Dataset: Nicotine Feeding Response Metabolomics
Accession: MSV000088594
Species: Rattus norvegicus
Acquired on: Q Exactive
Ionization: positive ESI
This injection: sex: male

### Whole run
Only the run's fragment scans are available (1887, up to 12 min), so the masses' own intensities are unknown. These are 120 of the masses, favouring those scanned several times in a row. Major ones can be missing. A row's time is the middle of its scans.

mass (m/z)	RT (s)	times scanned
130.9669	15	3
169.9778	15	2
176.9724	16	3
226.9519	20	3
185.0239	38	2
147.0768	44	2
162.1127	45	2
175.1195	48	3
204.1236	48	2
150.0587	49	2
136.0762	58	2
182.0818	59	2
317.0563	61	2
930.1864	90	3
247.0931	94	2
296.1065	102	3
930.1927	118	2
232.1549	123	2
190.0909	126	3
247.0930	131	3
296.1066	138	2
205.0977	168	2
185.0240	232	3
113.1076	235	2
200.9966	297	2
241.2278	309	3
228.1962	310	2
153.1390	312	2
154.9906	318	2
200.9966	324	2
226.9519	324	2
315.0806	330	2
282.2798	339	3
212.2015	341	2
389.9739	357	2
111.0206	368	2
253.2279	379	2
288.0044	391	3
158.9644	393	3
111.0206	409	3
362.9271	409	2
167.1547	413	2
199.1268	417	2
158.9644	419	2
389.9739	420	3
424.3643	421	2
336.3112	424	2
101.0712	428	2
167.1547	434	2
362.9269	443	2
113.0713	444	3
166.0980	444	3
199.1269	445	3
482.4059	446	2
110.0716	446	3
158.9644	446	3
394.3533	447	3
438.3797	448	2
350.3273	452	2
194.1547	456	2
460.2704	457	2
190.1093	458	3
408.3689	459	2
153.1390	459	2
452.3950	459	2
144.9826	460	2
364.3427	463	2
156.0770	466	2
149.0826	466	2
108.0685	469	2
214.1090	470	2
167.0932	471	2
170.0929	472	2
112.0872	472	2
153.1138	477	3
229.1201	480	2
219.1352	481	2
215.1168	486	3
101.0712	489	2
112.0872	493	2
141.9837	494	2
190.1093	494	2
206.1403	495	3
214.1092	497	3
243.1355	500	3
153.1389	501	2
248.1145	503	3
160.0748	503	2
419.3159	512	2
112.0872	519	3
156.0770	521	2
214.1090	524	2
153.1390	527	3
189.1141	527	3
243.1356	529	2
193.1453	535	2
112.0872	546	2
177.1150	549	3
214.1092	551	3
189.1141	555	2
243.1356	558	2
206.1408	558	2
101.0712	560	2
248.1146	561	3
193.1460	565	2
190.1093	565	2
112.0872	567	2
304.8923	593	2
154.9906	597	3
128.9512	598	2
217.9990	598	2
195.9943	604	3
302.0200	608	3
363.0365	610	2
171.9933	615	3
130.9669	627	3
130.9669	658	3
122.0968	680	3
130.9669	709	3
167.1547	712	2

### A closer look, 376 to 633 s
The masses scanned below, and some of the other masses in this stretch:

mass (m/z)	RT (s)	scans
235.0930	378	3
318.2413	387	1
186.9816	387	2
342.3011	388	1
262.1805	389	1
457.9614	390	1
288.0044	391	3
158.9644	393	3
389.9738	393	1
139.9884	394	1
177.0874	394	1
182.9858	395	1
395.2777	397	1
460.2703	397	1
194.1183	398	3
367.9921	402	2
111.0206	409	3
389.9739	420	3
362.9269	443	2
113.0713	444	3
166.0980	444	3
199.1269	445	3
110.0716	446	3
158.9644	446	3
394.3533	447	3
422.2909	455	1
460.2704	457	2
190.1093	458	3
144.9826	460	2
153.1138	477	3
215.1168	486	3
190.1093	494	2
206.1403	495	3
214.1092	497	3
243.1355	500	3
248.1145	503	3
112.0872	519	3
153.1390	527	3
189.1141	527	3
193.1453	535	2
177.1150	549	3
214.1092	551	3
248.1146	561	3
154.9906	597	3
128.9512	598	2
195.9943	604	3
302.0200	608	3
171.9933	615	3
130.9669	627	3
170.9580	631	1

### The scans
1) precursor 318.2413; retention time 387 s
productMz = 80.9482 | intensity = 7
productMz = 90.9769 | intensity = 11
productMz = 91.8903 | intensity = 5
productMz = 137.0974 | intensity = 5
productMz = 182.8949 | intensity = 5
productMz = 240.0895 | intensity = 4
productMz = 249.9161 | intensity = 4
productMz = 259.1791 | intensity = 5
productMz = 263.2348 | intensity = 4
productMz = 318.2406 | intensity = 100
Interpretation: Composition C18H33NNaO2+; not identified further. Another ion of the same compound would help confirm this.

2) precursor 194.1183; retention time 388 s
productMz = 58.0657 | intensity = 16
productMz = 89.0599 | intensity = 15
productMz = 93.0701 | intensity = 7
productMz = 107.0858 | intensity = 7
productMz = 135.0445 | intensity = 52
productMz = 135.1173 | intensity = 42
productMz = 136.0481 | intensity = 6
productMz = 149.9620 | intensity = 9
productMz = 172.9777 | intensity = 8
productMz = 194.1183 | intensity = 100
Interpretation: Tentative composition C11H16NO2+. (p = 0.80).
Assigned peaks:
  58.0657 C3H8N+ loss of C8H8O2
  93.0701 C7H9+ loss of C4H7NO2
  107.0858 C8H11+ loss of C3H5NO2
  135.0445 C8H7O2+ loss of C3H9N
  135.1173 C10H15+ loss of CHNO2
  194.1183 C11H16NO2+ (precursor)

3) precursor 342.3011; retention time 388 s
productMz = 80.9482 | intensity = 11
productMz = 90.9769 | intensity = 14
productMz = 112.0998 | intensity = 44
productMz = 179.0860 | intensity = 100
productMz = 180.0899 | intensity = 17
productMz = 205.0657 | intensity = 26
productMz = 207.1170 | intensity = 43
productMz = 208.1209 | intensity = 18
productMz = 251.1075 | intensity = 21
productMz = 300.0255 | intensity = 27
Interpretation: Tentative composition C20H40NO3+. This scan alone may not settle the call. Much of the strong signal is not assigned to this ion.

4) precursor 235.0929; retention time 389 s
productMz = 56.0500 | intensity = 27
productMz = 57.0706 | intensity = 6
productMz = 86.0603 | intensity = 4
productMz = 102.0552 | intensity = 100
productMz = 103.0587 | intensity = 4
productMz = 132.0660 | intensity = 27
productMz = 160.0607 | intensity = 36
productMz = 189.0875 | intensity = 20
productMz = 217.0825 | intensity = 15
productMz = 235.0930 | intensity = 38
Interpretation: Likely Ethylenediaminetriacetic acid, O=C(O)CNCCN(CC(=O)O)CC(=O)O (C8H14N2O6, [M+H]+). (p = 0.70). Class: Carboxylic acids and derivatives.
Assigned peaks:
  56.0500 C3H6N+ loss of C5H9NO6
  57.0706 C4H9+ loss of C4H6N2O6
  102.0552 C4H8NO2+ (*CCNCC(=O)O)
  132.0660 C5H10NO3+ loss of C3H5NO3
  160.0607 C6H10NO4+ (*CCN(CC(=O)O)CC(=O)O)
  189.0875 C7H13N2O4+ loss of CH2O2
  217.0825 C8H13N2O5+ loss of H2O
  235.0930 C8H15N2O6+ (precursor)
Possible structures for C8H14N2O6 [M+H]+ (probability):
  Ethylenediaminetriacetic acid, O=C(O)CNCCN(CC(=O)O)CC(=O)O 70%
  other 30%

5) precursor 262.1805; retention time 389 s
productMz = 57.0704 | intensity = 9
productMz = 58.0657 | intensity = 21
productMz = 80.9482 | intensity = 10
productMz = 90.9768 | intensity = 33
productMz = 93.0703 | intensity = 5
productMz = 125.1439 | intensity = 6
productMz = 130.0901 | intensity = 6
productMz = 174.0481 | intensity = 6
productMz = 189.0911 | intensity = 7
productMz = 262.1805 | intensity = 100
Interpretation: Tentative composition C16H24NO2+. This scan alone may not settle the call.

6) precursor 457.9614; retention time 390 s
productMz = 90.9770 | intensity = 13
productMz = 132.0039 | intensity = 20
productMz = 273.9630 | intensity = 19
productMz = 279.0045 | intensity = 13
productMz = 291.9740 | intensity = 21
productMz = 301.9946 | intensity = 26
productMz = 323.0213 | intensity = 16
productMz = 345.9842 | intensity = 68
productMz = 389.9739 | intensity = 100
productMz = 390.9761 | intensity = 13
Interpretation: Likely inorganic or metal-containing ion. (p = 0.80)

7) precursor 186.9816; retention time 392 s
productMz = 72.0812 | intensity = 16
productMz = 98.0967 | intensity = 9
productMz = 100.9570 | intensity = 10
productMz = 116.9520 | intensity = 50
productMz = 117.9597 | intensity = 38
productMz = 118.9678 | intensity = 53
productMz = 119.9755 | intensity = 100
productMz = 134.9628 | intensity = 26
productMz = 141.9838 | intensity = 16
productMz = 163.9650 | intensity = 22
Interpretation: Likely inorganic or metal-containing ion. (p = 0.80)

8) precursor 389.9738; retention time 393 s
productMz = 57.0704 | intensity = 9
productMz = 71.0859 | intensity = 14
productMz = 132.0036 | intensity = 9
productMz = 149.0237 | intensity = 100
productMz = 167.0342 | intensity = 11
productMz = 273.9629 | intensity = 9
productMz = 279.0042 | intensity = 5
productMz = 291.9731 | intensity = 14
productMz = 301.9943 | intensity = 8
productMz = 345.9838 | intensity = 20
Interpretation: Neutral losses: CO2 to 345.9838. Small ions: 71.0859 C5H11+, 57.0704 C4H9+. No confident formula. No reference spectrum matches.

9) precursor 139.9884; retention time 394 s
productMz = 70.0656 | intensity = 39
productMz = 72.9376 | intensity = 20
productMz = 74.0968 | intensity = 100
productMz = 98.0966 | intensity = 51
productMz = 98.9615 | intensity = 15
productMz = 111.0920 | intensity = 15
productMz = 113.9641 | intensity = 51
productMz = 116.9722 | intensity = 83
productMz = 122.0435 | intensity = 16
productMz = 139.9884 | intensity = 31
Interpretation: Likely inorganic or metal-containing ion. This scan alone may not settle the call. (p = 0.78)

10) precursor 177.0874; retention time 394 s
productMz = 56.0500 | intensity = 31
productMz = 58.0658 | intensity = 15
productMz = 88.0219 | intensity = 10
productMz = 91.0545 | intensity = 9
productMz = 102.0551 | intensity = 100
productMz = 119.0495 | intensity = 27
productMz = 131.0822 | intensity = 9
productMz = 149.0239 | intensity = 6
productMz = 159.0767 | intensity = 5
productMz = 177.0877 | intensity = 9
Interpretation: Likely formula C6H12N2O4 ([M+H]+, ion C6H13N2O4+). The call may need more than this one scan. (p = 0.70).
Assigned peaks:
  56.0500 C3H6N+ loss of C3H7NO4
  58.0658 C3H8N+ loss of C3H5NO4
  102.0551 C4H8NO2+ loss of C2H5NO2
  131.0822 C5H11N2O2+ loss of CH2O2
  159.0767 C6H11N2O3+ loss of H2O
  177.0877 C6H13N2O4+ (precursor)
Possible structures for C6H12N2O4 [M+H]+ (probability):
  Ethylenediaminediacetic acid, O=C(O)CNCCNCC(=O)O 51%
  2-[2-aminoethyl(carboxymethyl)amino]acetic acid, NCCN(CC(=O)O)CC(=O)O 8%
  other 41%

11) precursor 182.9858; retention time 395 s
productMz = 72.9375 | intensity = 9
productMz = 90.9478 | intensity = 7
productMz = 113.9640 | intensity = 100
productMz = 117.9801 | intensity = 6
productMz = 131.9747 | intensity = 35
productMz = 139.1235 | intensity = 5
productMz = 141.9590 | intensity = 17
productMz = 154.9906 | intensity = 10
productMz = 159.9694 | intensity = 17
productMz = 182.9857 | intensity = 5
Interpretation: Likely inorganic or metal-containing ion. (p = 0.80)

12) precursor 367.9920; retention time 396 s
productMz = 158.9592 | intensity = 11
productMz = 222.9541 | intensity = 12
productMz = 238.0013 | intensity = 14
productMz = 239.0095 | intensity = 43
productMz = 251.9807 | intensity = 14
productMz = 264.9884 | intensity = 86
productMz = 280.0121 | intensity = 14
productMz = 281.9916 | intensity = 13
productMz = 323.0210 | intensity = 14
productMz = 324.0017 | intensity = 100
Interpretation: Likely metal adduct ion. (p = 0.78)

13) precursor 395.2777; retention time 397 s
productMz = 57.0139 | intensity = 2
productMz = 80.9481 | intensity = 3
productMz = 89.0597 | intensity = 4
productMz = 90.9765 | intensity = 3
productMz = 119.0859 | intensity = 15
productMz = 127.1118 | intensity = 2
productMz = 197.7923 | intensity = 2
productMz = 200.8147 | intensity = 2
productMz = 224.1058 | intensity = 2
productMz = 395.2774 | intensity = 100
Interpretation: Tentative composition C21H40NaO5+. Another ion of the same compound would help confirm this. (p = 0.78).
Assigned peaks:
  119.0859 C9H11+
  127.1118 C8H15O+
  395.2774 C21H40NaO5+ (precursor)

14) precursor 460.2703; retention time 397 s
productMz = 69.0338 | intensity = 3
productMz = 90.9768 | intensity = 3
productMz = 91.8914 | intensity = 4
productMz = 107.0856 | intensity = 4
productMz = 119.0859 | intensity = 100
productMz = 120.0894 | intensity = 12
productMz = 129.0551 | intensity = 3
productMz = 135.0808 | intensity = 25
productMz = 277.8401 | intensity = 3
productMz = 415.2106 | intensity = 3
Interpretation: Formula candidates: C26H38NO6+, score 0.63. If C26H38NO6+: assigned product ions: 135.0808 C9H11O+, 119.0859 C9H11+. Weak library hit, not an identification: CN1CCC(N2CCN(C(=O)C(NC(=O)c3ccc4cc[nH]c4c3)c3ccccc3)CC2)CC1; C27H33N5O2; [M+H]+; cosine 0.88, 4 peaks.

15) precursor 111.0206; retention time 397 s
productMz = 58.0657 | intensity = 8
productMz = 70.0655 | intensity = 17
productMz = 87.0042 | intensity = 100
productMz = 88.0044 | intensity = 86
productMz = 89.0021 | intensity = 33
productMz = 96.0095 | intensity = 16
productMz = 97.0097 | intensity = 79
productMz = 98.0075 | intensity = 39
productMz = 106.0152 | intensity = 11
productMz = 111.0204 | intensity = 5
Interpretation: No confident formula. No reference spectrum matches.

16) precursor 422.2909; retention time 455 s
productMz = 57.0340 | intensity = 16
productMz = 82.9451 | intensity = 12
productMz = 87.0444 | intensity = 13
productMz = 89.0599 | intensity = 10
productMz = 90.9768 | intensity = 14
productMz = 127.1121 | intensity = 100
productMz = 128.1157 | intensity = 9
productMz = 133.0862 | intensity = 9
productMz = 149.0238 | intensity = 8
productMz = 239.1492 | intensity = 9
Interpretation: Tentative composition C24H40NO5+. (p = 0.66).
Assigned peaks:
  57.0340 C3H5O+
  87.0444 C4H7O2+
  127.1121 C8H15O+
  149.0238 C8H5O3+

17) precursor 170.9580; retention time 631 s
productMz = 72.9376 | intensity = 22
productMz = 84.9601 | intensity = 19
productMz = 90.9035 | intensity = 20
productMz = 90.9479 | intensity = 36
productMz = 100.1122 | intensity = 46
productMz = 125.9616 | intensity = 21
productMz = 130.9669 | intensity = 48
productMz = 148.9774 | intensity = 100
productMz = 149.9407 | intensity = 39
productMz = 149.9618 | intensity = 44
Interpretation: Likely inorganic or metal-containing ion. (p = 0.80)

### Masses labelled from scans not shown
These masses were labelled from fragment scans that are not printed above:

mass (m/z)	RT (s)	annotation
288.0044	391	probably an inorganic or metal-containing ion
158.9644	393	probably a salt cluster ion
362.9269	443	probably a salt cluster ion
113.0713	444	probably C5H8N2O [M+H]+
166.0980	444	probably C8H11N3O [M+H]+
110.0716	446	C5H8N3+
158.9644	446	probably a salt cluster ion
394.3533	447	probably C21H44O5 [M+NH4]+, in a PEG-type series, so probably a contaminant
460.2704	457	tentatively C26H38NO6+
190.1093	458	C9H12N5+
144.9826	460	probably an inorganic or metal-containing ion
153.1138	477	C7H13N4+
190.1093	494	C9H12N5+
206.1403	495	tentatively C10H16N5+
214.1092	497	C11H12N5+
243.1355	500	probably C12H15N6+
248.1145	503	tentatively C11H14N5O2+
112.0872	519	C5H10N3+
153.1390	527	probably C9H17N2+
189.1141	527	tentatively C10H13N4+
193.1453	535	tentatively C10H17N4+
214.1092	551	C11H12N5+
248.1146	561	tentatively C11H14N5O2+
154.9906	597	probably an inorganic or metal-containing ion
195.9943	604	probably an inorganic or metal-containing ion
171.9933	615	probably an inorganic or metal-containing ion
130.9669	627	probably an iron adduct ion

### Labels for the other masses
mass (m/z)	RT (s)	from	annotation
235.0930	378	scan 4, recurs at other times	likely Ethylenediaminetriacetic acid, C8H14N2O6 [M+H]+ (perhaps background, or a peak's tail)
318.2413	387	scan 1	probably C18H33NNaO2+
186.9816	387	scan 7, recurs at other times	probably an inorganic or metal-containing ion (perhaps background, or a peak's tail)
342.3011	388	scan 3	tentatively C20H40NO3+ (the spectrum may be mixed)
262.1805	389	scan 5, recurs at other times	tentatively C16H24NO2+ (perhaps background, or a peak's tail)
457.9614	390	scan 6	probably an inorganic or metal-containing ion
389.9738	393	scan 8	unknown
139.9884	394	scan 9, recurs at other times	probably an inorganic or metal-containing ion (perhaps background, or a peak's tail)
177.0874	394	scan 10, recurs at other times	probably C6H12N2O4 [M+H]+ (perhaps background, or a peak's tail)
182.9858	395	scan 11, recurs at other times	probably an inorganic or metal-containing ion (perhaps background, or a peak's tail)
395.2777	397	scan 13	tentatively C21H40NaO5+
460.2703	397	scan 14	unknown
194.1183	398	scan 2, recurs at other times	tentatively C11H16NO2+ (perhaps background, or a peak's tail)
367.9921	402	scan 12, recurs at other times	probably a metal adduct ion (perhaps background, or a peak's tail)
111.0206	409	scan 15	unknown
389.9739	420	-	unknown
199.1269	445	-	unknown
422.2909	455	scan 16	tentatively C24H40NO5+
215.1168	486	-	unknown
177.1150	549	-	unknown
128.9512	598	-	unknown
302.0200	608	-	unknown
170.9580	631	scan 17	probably an inorganic or metal-containing ion